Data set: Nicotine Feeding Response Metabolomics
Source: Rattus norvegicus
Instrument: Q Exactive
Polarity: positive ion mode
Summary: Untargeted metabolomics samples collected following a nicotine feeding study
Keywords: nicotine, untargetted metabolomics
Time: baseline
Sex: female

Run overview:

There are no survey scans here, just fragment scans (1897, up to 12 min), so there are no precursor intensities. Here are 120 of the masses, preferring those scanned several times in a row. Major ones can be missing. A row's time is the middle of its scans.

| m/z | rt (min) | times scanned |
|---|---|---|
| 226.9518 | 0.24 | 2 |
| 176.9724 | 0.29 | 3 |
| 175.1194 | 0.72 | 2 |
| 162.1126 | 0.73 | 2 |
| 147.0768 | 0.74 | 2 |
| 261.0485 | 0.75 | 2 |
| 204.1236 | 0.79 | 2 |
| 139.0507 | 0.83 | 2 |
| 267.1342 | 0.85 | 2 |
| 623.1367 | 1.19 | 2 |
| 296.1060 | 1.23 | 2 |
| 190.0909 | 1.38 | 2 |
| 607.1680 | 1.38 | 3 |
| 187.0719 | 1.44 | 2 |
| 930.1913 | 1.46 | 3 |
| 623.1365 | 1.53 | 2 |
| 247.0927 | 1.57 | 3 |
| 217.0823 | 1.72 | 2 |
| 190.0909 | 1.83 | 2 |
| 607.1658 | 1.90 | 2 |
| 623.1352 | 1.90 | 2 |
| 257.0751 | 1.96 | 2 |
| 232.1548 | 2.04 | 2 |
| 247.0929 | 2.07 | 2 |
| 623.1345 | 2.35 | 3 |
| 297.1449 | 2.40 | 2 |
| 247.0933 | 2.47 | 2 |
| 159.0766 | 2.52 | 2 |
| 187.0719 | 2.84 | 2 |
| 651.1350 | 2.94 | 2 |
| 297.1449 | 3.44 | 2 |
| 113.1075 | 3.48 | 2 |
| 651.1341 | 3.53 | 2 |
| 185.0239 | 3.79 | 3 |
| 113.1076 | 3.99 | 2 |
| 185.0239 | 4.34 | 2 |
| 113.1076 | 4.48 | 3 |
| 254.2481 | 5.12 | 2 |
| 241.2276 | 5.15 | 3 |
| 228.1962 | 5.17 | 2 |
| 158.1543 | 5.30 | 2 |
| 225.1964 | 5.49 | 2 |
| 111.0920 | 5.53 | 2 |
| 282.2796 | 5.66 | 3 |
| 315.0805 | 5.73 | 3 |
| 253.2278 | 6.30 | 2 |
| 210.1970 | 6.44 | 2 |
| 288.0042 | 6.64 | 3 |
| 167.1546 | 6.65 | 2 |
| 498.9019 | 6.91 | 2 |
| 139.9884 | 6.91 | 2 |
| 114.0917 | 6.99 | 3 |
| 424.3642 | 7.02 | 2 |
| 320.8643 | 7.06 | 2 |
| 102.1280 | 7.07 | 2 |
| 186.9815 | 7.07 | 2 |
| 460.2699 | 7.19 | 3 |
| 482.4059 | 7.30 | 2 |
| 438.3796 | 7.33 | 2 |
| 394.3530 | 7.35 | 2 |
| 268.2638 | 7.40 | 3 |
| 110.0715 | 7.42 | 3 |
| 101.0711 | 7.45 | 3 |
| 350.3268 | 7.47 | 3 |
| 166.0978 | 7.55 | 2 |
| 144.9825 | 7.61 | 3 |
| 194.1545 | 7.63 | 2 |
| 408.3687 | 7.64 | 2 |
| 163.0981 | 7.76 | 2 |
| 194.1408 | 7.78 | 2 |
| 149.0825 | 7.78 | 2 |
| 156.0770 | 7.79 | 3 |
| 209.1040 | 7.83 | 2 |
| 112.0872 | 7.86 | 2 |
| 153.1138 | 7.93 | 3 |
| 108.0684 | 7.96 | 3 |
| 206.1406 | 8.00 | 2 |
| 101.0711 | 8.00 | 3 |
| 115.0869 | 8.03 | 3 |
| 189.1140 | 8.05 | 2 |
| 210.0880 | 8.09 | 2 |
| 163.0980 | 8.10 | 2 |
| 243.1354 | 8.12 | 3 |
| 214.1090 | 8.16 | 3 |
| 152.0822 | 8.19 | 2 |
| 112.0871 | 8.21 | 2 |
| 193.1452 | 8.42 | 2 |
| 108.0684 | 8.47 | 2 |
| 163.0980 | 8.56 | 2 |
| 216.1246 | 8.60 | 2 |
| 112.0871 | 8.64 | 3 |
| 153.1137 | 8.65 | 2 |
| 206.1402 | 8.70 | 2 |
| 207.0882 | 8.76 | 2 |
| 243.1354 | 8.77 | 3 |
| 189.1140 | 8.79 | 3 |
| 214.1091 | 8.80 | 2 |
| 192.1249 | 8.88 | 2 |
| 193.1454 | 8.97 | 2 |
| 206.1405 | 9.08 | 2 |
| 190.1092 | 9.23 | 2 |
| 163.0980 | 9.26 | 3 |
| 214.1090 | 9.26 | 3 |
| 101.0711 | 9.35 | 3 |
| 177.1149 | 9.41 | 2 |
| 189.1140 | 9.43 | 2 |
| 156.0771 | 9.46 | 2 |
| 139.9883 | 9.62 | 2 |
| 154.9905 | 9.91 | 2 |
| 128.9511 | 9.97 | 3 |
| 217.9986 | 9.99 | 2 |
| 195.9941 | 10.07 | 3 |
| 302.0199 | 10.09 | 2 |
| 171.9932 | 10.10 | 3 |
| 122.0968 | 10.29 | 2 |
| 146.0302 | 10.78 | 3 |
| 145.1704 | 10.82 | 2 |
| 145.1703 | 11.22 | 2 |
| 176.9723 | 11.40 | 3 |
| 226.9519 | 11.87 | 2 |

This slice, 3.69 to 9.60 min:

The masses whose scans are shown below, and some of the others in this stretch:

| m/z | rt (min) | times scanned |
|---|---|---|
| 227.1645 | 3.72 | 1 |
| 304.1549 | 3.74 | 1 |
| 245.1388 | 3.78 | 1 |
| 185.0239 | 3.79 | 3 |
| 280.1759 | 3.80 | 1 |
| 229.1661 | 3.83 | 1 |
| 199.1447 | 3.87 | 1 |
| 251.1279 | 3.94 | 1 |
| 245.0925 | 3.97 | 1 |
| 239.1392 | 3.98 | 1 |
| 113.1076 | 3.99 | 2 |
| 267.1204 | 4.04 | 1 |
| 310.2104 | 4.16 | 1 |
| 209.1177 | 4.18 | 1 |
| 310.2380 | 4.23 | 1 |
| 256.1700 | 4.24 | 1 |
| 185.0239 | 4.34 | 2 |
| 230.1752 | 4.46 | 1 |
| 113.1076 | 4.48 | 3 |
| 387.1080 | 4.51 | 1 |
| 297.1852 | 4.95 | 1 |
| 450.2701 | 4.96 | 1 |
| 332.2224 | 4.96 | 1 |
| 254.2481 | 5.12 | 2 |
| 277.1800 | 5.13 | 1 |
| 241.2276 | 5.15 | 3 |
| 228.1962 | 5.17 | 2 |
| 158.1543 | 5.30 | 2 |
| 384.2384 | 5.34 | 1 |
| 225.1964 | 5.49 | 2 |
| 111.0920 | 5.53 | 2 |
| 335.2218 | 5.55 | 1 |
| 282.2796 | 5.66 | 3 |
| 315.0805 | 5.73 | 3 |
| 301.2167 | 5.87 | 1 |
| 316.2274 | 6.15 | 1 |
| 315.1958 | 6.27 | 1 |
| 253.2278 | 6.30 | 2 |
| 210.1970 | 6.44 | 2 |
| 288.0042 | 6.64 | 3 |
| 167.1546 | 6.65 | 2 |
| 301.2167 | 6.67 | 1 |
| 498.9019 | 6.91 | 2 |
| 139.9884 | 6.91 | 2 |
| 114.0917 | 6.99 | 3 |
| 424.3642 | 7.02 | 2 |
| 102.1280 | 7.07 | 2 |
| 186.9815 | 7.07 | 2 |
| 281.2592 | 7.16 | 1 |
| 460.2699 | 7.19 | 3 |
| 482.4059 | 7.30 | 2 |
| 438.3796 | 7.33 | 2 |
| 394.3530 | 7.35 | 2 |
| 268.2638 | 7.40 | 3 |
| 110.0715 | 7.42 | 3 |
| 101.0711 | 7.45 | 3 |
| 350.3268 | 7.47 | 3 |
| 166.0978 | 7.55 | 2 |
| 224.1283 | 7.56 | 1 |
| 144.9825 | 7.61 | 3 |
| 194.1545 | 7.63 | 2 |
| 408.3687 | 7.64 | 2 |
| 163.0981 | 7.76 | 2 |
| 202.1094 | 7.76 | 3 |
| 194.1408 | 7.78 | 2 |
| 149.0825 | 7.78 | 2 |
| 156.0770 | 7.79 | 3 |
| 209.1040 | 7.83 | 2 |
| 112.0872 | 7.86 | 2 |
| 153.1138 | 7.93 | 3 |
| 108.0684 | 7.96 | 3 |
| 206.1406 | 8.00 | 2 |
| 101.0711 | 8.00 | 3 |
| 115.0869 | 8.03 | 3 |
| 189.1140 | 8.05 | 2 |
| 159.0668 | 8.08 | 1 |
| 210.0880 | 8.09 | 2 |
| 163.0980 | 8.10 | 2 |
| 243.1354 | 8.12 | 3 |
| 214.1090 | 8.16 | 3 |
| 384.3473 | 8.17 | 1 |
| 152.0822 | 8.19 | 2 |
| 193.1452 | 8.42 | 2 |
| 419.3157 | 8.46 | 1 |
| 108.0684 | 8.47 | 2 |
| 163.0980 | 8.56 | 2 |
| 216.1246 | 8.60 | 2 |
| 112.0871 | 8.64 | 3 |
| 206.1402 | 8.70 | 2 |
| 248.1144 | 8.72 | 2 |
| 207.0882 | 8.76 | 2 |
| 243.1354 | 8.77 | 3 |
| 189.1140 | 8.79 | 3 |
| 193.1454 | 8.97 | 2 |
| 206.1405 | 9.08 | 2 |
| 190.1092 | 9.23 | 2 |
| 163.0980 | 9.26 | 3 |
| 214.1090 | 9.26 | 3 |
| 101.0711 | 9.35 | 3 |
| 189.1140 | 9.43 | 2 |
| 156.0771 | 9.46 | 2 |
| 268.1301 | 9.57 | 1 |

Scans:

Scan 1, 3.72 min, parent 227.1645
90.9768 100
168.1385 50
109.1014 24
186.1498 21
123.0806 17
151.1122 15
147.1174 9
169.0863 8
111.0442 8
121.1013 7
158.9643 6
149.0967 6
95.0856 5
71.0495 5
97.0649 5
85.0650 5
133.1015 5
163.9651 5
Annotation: C13H23O3+; most likely C13H22O3 as [M+H]+. No structure assigned. Much of the strong signal is not assigned to this ion.

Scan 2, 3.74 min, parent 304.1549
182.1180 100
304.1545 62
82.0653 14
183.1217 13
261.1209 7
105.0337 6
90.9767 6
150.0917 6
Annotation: C17H21NO4, [M+H]+: Cocaine or an isomer (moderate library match). COC(=O)C1C(OC(=O)c2ccccc2)CC2CCC1N2C. Belongs to Benzenoids > Benzene and substituted derivatives.
Assigned peaks: 82.0653: C5H8N+ | 105.0337: C7H5O+ | 150.0917: C9H12NO+ | 182.1180: C10H16NO2+ | 304.1545: C17H22NO4+ (precursor)

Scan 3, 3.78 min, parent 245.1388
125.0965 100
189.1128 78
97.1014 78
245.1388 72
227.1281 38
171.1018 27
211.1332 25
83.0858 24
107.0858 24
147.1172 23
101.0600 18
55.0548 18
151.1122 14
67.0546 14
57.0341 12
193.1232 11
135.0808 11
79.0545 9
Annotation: The ion is C12H21O5+. (p = 1.00).
Assigned peaks: 55.0548: C4H7+ | 57.0341: C3H5O+ | 67.0546: C5H7+ | 79.0545: C6H7+ | 83.0858: C6H11+ | 97.1014: C7H13+ | 101.0600: C5H9O2+ | 107.0858: C8H11+ | 125.0965: C8H13O+ | 135.0808: C9H11O+ | 147.1172: C11H15+ | 151.1122: C10H15O+ (C2H6O4 lost) | 171.1018: C9H15O3+ (C3H6O2 lost) | 189.1128: C9H17O4+ (C3H4O lost) | 227.1281: C12H19O4+ (H2O lost) | 245.1388: C12H21O5+ (precursor)

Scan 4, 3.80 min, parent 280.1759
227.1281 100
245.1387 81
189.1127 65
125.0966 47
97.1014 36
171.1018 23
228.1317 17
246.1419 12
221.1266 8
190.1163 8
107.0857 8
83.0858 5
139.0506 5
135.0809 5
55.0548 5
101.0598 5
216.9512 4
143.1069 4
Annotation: C12H26NO6+; most likely C12H22O6 as [M+NH4]+. No structure assigned. (p = 0.98).
Assigned peaks: 55.0548: C4H7+ | 83.0858: C6H11+ | 97.1014: C7H13+ | 101.0598: C5H9O2+ | 107.0857: C8H11+ | 125.0966: C8H13O+ | 135.0809: C9H11O+ | 143.1069: C8H15O2+ | 171.1018: C9H15O3+ | 189.1127: C9H17O4+ (C3H9NO2 lost) | 227.1281: C12H19O4+ (2 H2O + NH3 lost) | 245.1387: C12H21O5+ (H2O + NH3 lost)

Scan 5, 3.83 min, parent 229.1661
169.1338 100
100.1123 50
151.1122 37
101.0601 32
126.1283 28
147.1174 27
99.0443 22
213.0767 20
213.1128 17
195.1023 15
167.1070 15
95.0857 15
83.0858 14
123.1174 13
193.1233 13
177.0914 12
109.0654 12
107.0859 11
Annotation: Candidate ion formulas, none certain: C10H21N4O2+, score 0.24. Fragments with one fitting formula: 169.1338 C9H17N2O+, 126.1283 C8H16N+, 107.0859 C8H11+, 100.1123 C6H14N+, 95.0857 C7H11+, 83.0858 C6H11+.

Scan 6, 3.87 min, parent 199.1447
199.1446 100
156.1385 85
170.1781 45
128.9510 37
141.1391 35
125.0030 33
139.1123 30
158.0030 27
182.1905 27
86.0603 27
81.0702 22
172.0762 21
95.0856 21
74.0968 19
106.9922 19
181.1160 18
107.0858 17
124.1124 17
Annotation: Ion formula probably C10H19N2O2+. The call may need more than this one scan. (p = 0.81).
Assigned peaks: 74.0968: C4H12N+ | 81.0702: C6H9+ | 86.0603: C4H8NO+ | 95.0856: C7H11+ | 107.0858: C8H11+ (C2H8N2O2 lost) | 124.1124: C8H14N+ (C2H5NO2 lost) | 139.1123: C9H15O+ (CH4N2O lost) | 141.1391: C8H17N2+ (C2H2O2 lost) | 156.1385: C9H18NO+ (HNCO lost) | 199.1446: C10H19N2O2+ (precursor)

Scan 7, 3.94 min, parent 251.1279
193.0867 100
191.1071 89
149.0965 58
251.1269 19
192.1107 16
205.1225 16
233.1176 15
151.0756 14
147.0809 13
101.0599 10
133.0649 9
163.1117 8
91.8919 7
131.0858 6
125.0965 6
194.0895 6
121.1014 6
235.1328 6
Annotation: C14H19O4+; most likely C14H18O4 as [M+H]+. No structure assigned. (p = 0.93).
Assigned peaks: 101.0599: C5H9O2+ | 121.1014: C9H13+ | 125.0965: C8H13O+ | 131.0858: C10H11+ | 133.0649: C9H9O+ | 147.0809: C10H11O+ | 149.0965: C10H13O+ | 151.0756: C9H11O2+ | 163.1117: C11H15O+ (C3H4O3 lost) | 191.1071: C12H15O2+ (C2H4O2 lost) | 193.0867: C11H13O3+ (C3H6O lost) | 205.1225: C13H17O2+ (CH2O2 lost) | 233.1176: C14H17O3+ (H2O lost) | 251.1269: C14H19O4+ (precursor)

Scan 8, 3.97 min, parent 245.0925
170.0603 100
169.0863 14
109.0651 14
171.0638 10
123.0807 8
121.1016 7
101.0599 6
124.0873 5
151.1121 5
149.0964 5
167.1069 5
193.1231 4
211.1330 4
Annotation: C13H13N2O3+; most likely C13H12N2O3 as [M+H]+. No structure assigned. (p = 0.95). Class: Carboxylic acids and derivatives.
Assigned peaks: 101.0599: C5H9O2+ | 109.0651: C7H9O+ | 149.0964: C10H13O+ (C3N2O2 lost) | 170.0603: C11H8NO+ (C2H5NO2 lost)
Candidates for C13H12N2O3 [M+H]+, with the chance of each: Indolyl-3-acryloylglycine, O=C(O)CNC(=O)C=Cc1c[nH]c2ccccc12 (0.18) | 2-[3-(1H-indol-2-yl)prop-2-enoylamino]acetic acid, O=C(O)CNC(=O)C=Cc1cc2ccccc2[nH]1 (0.17) | none of these (0.65)

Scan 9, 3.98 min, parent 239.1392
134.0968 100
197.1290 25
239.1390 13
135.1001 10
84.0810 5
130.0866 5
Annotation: C12H19N2O3+; most likely C12H18N2O3 as [M+H]+. No structure assigned. (p = 0.98). Class: Carboxylic acids and derivatives.
Assigned peaks: 84.0810: C5H10N+ | 130.0866: C6H12NO2+ | 134.0968: C9H12N+ | 197.1290: C10H17N2O2+ (C2H2O lost) | 239.1390: C12H19N2O3+ (precursor)
Candidates for C12H18N2O3 [M+H]+, with the chance of each: CC(=O)NC(CCCCn1cccc1)C(=O)O (in silico) (0.13) | CC(=O)c1cccn1CCCCC(N)C(=O)O (in silico) (0.06) | none of these (0.81)

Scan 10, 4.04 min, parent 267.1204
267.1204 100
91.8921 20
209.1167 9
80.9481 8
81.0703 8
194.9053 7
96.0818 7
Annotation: The ion is C12H20NaO5+. Another ion of the same compound would help confirm this.

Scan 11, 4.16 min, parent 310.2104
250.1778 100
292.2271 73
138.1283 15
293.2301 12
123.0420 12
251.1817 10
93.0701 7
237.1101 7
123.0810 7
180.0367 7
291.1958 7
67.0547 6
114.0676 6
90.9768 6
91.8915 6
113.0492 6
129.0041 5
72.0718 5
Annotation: Fragments with one fitting formula: 138.1283 C9H16N+, 93.0701 C7H9+, 67.0547 C5H7+.

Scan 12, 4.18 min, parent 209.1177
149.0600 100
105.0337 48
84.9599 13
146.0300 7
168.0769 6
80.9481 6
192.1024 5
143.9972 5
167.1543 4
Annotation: C12H17O3+; most likely C12H16O3 as [M+H]+. No structure assigned. (p = 0.82).
Assigned peaks: 105.0337: C7H5O+ | 149.0600: C9H9O2+ (C3H8O lost)

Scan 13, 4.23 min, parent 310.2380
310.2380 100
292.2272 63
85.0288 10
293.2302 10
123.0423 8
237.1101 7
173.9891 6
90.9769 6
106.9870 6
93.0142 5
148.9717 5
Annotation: The ion is C18H32NO3+. (p = 0.92).
Assigned peaks: 85.0288: C4H5O2+ | 292.2272: C18H30NO2+ (H2O lost) | 310.2380: C18H32NO3+ (precursor)

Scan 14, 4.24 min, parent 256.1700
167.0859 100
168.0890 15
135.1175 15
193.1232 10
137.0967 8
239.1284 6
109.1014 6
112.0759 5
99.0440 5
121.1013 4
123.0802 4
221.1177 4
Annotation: The ion is C17H22NO+. (p = 0.97). Class: Benzene and substituted derivatives.
Assigned peaks: 109.1014: C8H13+ | 112.0759: C6H10NO+ | 121.1013: C9H13+ | 123.0802: C8H11O+ | 135.1175: C10H15+ | 137.0967: C9H13O+ | 167.0859: C13H11+ (C4H11NO lost)

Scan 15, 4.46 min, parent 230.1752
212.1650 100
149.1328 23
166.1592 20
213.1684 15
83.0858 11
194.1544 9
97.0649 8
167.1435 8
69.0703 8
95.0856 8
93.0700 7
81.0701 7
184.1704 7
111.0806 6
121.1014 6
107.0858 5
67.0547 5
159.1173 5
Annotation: Level 3: related to the [M+H]+ ion of Dodecanedioic acid, O=C(O)CCCCCCCCCCC(=O)O, with +HN -O (-0.9840 Da). (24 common, 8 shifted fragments) So [M+H]+ of C12H23NO3. The scaffold is a hypothesis.
Assigned peaks: 67.0547: C5H7+ | 69.0703: C5H9+ | 81.0701: C6H9+ | 83.0858: C6H11+ | 93.0700: C7H9+ | 95.0856: C7H11+ | 97.0649: C6H9O+ | 107.0858: C8H11+ | 111.0806: C7H11O+ | 121.1014: C9H13+ | 149.1328: C11H17+ | 159.1173: C12H15+ | 166.1592: C11H20N+ (CH2O2 + H2O lost) | 167.1435: C11H19O+ (CH5NO2 lost) | 184.1704: C11H22NO+ (CH2O2 lost) | 194.1544: C12H20NO+ (2 H2O lost) | 212.1650: C12H22NO2+ (H2O lost)

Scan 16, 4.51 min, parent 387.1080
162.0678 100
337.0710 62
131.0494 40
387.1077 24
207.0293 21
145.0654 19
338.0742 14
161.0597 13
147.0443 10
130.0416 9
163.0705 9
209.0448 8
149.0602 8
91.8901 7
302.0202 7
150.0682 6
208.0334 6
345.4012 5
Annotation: C20H18O8, [M+H]+: Cleomiscosin A or an isomer (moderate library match). COc1cc(C2Oc3c(OC)cc4ccc(=O)oc4c3OC2CO)ccc1O. Class: Lignans, neolignans and related compounds / Coumarinolignans.
Assigned peaks: 131.0494: C9H7O+ | 145.0654: C10H9O+ | 147.0443: C9H7O2+ | 149.0602: C9H9O2+ | 161.0597: C10H9O2+ | 162.0678: C10H10O2+• | 207.0293: C10H7O5+ | 209.0448: C10H9O5+ | 337.0710: C19H13O6+ | 387.1077: C20H19O8+ (precursor)

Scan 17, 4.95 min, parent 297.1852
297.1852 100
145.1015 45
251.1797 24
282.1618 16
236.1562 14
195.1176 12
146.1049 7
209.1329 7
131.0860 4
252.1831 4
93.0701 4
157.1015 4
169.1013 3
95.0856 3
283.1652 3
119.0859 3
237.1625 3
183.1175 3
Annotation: The ion is C20H25O2+. (p = 1.00). Class: Prenol lipids.
Assigned peaks: 93.0701: C7H9+ | 95.0856: C7H11+ | 119.0859: C9H11+ | 131.0860: C10H11+ | 145.1015: C11H13+ | 157.1015: C12H13+ | 169.1013: C13H13+ | 183.1175: C14H15+ | 195.1176: C15H15+ | 209.1329: C16H17+ (C4H8O2 lost) | 236.1562: C18H20+• | 251.1797: C19H23+ (CH2O2 lost) | 282.1618: C19H22O2+• | 297.1852: C20H25O2+ (precursor)

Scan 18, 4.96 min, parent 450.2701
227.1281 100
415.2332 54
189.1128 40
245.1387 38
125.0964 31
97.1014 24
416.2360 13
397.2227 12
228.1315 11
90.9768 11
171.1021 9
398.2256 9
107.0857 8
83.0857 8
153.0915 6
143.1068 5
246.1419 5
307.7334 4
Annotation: Ion formula probably C21H40NO9+.
Assigned peaks: 83.0857: C6H11+ | 97.1014: C7H13+ | 107.0857: C8H11+ | 125.0964: C8H13O+ | 143.1068: C8H15O2+ | 153.0915: C9H13O2+ | 171.1021: C9H15O3+ | 189.1128: C9H17O4+ | 227.1281: C12H19O4+ | 245.1387: C12H21O5+ | 397.2227: C21H33O7+ (2 H2O + NH3 lost) | 415.2332: C21H35O8+ (H2O + NH3 lost)

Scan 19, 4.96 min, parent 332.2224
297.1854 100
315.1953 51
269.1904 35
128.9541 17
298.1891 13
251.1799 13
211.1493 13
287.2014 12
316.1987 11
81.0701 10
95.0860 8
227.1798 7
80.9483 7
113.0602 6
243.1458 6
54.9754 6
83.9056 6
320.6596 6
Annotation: The ion is C20H30NO3+. (p = 1.00).
Assigned peaks: 81.0701: C6H9+ | 95.0860: C7H11+ | 113.0602: C6H9O2+ | 211.1493: C16H19+ | 227.1798: C17H23+ | 251.1799: C19H23+ | 269.1904: C19H25O+ (CH5NO2 lost) | 287.2014: C19H27O2+ (CH3NO lost) | 297.1854: C20H25O2+ (H2O + NH3 lost) | 315.1953: C20H27O3+ (NH3 lost)

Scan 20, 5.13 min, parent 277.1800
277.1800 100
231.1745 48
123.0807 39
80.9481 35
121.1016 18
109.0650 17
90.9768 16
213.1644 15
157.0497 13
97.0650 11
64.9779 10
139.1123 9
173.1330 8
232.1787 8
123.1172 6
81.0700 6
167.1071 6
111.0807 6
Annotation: Tentatively 13-Keto-8(14)-Podocarpen-18-oic acid, CC1(C(=O)O)CCCC2(C)C3CCC(=O)C=C3CCC12 (C17H24O3, [M+H]+). (p = 0.55).
Assigned peaks: 81.0700: C6H9+ | 97.0650: C6H9O+ | 109.0650: C7H9O+ | 111.0807: C7H11O+ | 121.1016: C9H13+ | 123.0807: C8H11O+ | 123.1172: C9H15+ | 139.1123: C9H15O+ | 167.1071: C10H15O2+ | 173.1330: C13H17+ | 213.1644: C16H21+ (CH2O2 + H2O lost) | 231.1745: C16H23O+ (CH2O2 lost) | 277.1800: C17H25O3+ (precursor)
Candidates for C17H24O3 [M+H]+, with the chance of each: 13-Keto-8(14)-Podocarpen-18-oic acid, CC1(C(=O)O)CCCC2(C)C3CCC(=O)C=C3CCC12 (0.55) | CC1(C(=O)O)CCC2C(CCC3=CC(=O)CCC32C)C1 (0.04) | CC(C)=C1CC(C)(C(=O)O)C23CCCC12CC(=O)CC3 (0.03) | none of these (0.38)

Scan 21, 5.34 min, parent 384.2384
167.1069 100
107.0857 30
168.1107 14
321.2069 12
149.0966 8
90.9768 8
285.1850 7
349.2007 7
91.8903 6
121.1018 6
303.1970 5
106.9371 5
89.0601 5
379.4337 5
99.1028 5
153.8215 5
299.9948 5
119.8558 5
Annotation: C20H34NO6+; most likely C20H30O6 as [M+NH4]+. No structure assigned. (p = 0.91). Class: Prenol lipids.
Assigned peaks: 89.0601: C4H9O2+ | 107.0857: C8H11+ | 121.1018: C9H13+ | 149.0966: C10H13O+ | 167.1069: C10H15O2+ | 285.1850: C19H25O2+ | 303.1970: C19H27O3+ | 321.2069: C19H29O4+ (CH5NO2 lost) | 349.2007: C20H29O5+ (H2O + NH3 lost)

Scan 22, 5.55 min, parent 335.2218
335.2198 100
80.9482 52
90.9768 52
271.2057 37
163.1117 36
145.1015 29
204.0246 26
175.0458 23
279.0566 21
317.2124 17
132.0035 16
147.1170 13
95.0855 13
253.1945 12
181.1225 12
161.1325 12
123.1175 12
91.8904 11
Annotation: Precursor loses H2O to 317.2124, CH2O2 + H2O to 271.2057. Fragments with one fitting formula: 163.1117 C11H15O+, 161.1325 C12H17+, 147.1170 C11H15+, 145.1015 C11H13+, 123.1175 C9H15+, 95.0855 C7H11+.

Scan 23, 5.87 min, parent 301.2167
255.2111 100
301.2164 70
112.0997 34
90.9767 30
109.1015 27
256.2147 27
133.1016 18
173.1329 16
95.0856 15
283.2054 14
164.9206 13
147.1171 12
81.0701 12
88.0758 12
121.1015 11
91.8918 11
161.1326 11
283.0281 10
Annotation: The ion is C20H29O2+. (p = 1.00).
Assigned peaks: 81.0701: C6H9+ | 95.0856: C7H11+ | 109.1015: C8H13+ | 121.1015: C9H13+ | 133.1016: C10H13+ | 147.1171: C11H15+ | 161.1326: C12H17+ | 173.1329: C13H17+ | 255.2111: C19H27+ (CH2O2 lost) | 283.2054: C20H27O+ (H2O lost) | 301.2164: C20H29O2+ (precursor)

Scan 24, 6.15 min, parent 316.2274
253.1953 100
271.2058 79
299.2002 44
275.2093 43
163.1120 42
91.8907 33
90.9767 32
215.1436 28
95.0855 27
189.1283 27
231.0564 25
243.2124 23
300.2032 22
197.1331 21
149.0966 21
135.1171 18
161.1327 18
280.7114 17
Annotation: The ion is C20H30NO2+. (p = 0.99).
Assigned peaks: 95.0855: C7H11+ | 135.1171: C10H15+ | 149.0966: C10H13O+ | 161.1327: C12H17+ | 163.1120: C11H15O+ | 189.1283: C13H17O+ | 197.1331: C15H17+ | 215.1436: C15H19O+ | 253.1953: C19H25+ (CH5NO2 lost) | 271.2058: C19H27O+ (CH3NO lost)

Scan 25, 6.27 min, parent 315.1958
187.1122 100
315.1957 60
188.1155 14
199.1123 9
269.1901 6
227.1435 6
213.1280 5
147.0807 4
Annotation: 1,4a-dimethyl-9-oxo-7-propan-2-yl-3,4,10,10a-tetrahydro-2H-phenanthrene-1-carboxylic acid, C20H26O3, [M+H]+, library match (level 2). SMILES CC(C)c1ccc2c(c1)C(=O)CC1C(C)(C(=O)O)CCCC21C. Belongs to Lipids and lipid-like molecules > Prenol lipids.
Assigned peaks: 147.0807: C10H11O+ | 187.1122: C13H15O+ | 199.1123: C14H15O+ | 213.1280: C15H17O+ | 227.1435: C16H19O+ (C4H8O2 lost) | 269.1901: C19H25O+ (CH2O2 lost) | 315.1957: C20H27O3+ (precursor)

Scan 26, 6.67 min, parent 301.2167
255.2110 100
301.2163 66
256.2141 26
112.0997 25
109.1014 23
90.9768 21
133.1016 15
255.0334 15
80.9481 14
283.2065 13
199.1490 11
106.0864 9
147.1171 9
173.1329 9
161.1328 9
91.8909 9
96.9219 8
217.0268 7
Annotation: The ion is C20H29O2+. (p = 0.97). Class: Prenol lipids.
Assigned peaks: 109.1014: C8H13+ | 133.1016: C10H13+ | 147.1171: C11H15+ | 161.1328: C12H17+ | 173.1329: C13H17+ | 199.1490: C15H19+ | 255.2110: C19H27+ (CH2O2 lost) | 283.2065: C20H27O+ (H2O lost) | 301.2163: C20H29O2+ (precursor)
Candidates for C20H30O3 [M+H-H2O]+, with the chance of each: (Ent-7alpha)-7-Hydroxy-8(14),15-pimaradien-19-oic acid, C=CC1(C)C=C2C(O)CC3C(C)(C(=O)O)CCCC3(C)C2CC1 (0.14) | 12-Hydroxyabietic acid, CC(C)C1=CC2=CCC3C(C)(C(=O)O)CCCC3(C)C2CC1O (0.03) | none of these (0.83)

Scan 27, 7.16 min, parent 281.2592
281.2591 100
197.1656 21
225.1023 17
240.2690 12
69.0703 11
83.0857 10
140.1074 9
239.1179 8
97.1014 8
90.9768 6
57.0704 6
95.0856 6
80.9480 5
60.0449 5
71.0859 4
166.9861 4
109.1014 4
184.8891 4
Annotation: The ion is C17H33N2O+. Another ion of the same compound would help confirm this. (p = 0.97).
Assigned peaks: 57.0704: C4H9+ | 60.0449: C2H6NO+ | 69.0703: C5H9+ | 71.0859: C5H11+ | 83.0857: C6H11+ | 95.0856: C7H11+ | 97.1014: C7H13+ | 109.1014: C8H13+ | 140.1074: C8H14NO+ | 197.1656: C11H21N2O+ (C6H12 lost) | 281.2591: C17H33N2O+ (precursor)

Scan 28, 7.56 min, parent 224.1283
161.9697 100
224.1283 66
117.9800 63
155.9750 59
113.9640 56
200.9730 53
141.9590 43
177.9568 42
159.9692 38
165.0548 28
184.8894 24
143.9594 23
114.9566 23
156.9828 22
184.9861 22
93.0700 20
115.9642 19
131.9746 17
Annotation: Ion formula probably C12H18NO3+. This scan alone may not settle the call. Much of the strong signal is not assigned to this ion.

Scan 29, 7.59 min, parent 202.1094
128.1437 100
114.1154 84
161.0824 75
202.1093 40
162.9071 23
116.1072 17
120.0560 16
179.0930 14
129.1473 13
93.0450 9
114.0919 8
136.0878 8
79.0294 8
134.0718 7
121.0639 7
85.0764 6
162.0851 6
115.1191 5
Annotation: The ion is C10H12N5+. This scan alone may not settle the call. Much of the strong signal is not assigned to this ion.

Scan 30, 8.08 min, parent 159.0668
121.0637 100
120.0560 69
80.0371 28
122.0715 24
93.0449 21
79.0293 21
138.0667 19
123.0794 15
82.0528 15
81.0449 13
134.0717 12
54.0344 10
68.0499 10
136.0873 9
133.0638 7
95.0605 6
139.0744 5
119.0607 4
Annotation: Precursor ion composition C8H7N4+; no structure assigned.
Assigned peaks: 54.0344: C3H4N+ | 79.0293: C4H3N2+ (C4H4N2 lost) | 80.0371: C4H4N2+• | 81.0449: C4H5N2+ (C4H2N2 lost) | 93.0449: C5H5N2+ (C3H2N2 lost) | 119.0607: C7H7N2+ (CN2 lost) | 120.0560: C6H6N3+ (C2HN lost)

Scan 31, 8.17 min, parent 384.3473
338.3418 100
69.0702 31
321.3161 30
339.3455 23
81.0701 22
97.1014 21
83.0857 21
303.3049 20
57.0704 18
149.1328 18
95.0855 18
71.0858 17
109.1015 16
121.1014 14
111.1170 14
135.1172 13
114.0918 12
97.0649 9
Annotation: C23H46NO3+; most likely C23H45NO3 as [M+H]+. No structure assigned. (p = 0.97).
Assigned peaks: 57.0704: C4H9+ | 69.0702: C5H9+ | 71.0858: C5H11+ | 81.0701: C6H9+ | 83.0857: C6H11+ | 95.0855: C7H11+ | 97.0649: C6H9O+ | 97.1014: C7H13+ | 109.1015: C8H13+ | 111.1170: C8H15+ | 114.0918: C6H12NO+ | 121.1014: C9H13+ | 135.1172: C10H15+ | 149.1328: C11H17+ | 303.3049: C22H39+ | 321.3161: C22H41O+ (CH5NO2 lost) | 338.3418: C22H44NO+ (CH2O2 lost)
Candidates for C23H45NO3 [M+H]+, with the chance of each: 23-amino-23-oxotricosanoic acid, NC(=O)CCCCCCCCCCCCCCCCCCCCCC(=O)O (0.23) | none of these (0.77)

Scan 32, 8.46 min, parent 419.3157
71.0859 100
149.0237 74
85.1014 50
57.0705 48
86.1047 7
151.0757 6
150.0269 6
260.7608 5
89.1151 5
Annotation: Ion C26H43O4+; neutral C26H42O4, RDBE 6; structure open.
Assigned peaks: 57.0705: C4H9+ | 71.0859: C5H11+ | 85.1014: C6H13+ | 149.0237: C8H5O3+ | 151.0757: C9H11O2+

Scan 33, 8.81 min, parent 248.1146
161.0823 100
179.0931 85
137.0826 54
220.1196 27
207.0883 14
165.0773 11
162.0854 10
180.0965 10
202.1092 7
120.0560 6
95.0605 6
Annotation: Ion formula probably C11H14N5O2+. (p = 0.61).
Assigned peaks: 95.0605: C5H7N2+ | 120.0560: C6H6N3+ | 137.0826: C6H9N4+ | 161.0823: C8H9N4+ (C3H5NO2 lost) | 165.0773: C7H9N4O+ (C4H5NO lost) | 179.0931: C8H11N4O+ (C3H3NO lost) | 202.1092: C10H12N5+ (CH2O2 lost) | 207.0883: C9H11N4O2+ (C2H3N lost) | 220.1196: C10H14N5O+ (CO lost)

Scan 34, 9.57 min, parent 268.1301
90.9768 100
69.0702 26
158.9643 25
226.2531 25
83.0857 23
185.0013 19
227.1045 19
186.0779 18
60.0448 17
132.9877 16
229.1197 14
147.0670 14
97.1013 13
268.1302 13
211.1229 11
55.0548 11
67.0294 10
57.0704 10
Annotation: Fragments with one fitting formula: 147.0670 C7H7N4+, 97.1013 C7H13+, 83.0857 C6H11+, 69.0702 C5H9+, 67.0294 C3H3N2+, 60.0448 C2H6NO+, 57.0704 C4H9+, 55.0548 C4H7+.

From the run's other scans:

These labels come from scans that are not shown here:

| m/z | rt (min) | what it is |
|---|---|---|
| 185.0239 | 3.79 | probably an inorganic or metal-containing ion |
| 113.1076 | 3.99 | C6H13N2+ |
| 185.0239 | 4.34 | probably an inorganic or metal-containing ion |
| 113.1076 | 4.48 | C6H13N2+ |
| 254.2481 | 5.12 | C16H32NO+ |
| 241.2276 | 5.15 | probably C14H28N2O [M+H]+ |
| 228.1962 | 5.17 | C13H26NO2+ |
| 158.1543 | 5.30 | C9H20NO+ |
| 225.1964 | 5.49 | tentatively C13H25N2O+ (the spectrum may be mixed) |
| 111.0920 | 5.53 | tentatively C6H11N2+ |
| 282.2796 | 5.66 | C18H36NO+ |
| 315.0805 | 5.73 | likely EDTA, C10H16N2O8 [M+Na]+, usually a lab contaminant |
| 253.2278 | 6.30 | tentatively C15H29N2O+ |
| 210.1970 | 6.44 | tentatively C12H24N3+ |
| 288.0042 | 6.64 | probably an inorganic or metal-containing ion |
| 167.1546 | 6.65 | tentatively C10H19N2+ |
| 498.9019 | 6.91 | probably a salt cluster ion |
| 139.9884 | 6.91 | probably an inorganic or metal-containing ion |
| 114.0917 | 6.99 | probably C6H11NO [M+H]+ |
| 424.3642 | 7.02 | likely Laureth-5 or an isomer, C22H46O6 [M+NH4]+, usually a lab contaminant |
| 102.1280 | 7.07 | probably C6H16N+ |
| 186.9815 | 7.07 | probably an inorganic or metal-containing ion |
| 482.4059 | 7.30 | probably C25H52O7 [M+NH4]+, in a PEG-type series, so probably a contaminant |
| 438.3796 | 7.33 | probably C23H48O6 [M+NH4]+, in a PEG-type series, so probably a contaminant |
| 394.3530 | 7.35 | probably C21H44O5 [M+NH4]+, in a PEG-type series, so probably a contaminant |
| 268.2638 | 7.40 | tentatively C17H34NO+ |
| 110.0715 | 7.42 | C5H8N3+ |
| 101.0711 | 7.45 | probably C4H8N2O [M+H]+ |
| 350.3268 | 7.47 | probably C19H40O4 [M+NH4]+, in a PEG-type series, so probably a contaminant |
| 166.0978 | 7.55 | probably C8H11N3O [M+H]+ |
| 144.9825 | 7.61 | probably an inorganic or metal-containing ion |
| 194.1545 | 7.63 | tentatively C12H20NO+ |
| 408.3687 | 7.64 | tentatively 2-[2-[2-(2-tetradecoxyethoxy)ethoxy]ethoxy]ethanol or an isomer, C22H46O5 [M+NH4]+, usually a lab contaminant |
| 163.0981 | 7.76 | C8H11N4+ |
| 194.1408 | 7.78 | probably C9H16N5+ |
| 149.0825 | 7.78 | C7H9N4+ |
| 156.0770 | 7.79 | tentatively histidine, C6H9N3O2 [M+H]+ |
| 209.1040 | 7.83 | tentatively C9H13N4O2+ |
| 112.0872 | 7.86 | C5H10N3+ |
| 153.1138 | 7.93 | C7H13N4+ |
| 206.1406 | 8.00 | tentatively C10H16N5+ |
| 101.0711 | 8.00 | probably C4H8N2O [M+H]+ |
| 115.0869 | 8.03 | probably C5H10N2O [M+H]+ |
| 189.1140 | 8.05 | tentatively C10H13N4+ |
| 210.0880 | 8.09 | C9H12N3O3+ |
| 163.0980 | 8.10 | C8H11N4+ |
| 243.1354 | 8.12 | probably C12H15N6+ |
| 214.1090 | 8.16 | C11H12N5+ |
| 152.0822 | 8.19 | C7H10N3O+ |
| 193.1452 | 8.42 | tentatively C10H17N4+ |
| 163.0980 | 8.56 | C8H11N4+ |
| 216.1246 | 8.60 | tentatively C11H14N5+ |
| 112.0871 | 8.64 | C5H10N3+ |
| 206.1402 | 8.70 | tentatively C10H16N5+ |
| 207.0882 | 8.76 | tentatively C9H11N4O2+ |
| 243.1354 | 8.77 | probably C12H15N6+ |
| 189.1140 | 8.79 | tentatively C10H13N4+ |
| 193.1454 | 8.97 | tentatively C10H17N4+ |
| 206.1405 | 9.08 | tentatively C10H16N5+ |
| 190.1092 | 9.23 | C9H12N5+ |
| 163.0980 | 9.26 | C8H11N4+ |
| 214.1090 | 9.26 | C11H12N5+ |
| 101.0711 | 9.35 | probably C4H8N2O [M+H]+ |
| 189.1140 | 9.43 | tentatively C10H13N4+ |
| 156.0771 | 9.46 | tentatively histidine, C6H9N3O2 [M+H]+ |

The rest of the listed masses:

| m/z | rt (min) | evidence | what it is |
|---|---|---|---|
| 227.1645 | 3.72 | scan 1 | probably C13H22O3 [M+H]+ (the spectrum may be mixed) |
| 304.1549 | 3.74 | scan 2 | tentatively Cocaine or an isomer, C17H21NO4 [M+H]+ |
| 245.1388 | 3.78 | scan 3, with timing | probably [M+H-H2O]+ of the molecule that gives 280.1759 (C12H22O6) |
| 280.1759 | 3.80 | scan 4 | probably C12H22O6 [M+NH4]+ |
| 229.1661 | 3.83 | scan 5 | not assigned |
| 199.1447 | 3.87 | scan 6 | tentatively C10H19N2O2+ |
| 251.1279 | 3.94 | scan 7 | probably C14H18O4 [M+H]+ |
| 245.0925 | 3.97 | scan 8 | probably C13H12N2O3 [M+H]+ |
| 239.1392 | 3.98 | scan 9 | probably C12H18N2O3 [M+H]+ |
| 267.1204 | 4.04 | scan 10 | probably C12H20NaO5+ |
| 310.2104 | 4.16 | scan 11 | not assigned |
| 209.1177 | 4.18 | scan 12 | probably C12H16O3 [M+H]+ |
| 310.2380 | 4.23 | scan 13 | C18H32NO3+ |
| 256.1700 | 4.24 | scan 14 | C17H22NO+ |
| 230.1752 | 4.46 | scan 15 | probably C12H23NO3 [M+H]+ |
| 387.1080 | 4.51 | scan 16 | tentatively Cleomiscosin A or an isomer, C20H18O8 [M+H]+ |
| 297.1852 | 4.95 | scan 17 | C20H25O2+ |
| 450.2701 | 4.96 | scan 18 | tentatively C21H40NO9+ |
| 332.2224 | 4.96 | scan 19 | C20H30NO3+ |
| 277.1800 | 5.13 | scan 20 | tentatively 13-Keto-8(14)-Podocarpen-18-oic acid, C17H24O3 [M+H]+ |
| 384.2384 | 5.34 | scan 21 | probably C20H30O6 [M+NH4]+ |
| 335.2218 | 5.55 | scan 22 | not assigned |
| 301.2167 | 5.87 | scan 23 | C20H29O2+ |
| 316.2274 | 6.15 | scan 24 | C20H30NO2+ |
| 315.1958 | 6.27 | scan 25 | putatively 1,4a-dimethyl-9-oxo-7-propan-2-yl-3,4,10,10a-tetrahydro-2H-phenanthrene-1-carboxylic acid, C20H26O3 [M+H]+ |
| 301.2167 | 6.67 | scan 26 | C20H29O2+ |
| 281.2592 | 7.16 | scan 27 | probably C17H33N2O+ |
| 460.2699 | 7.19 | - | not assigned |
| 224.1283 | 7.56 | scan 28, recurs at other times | tentatively C12H18NO3+ (the spectrum may be mixed) (perhaps background, or a peak's tail) |
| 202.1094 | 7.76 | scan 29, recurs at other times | probably C10H12N5+ (the spectrum may be mixed) (perhaps background, or a peak's tail) |
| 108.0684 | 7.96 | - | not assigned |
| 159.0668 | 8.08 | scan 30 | C8H7N4+ |
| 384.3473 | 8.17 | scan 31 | probably C23H45NO3 [M+H]+ |
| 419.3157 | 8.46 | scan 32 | C26H43O4+ |
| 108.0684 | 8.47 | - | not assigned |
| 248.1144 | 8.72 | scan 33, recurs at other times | tentatively C11H14N5O2+ (perhaps background, or a peak's tail) |
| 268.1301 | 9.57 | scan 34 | not assigned |

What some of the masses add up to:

- At 3.80 min, 2 masses probably come from one molecule, C12H22O6: 280.1759 [M+NH4]+ and 245.1388 [M+H-H2O]+.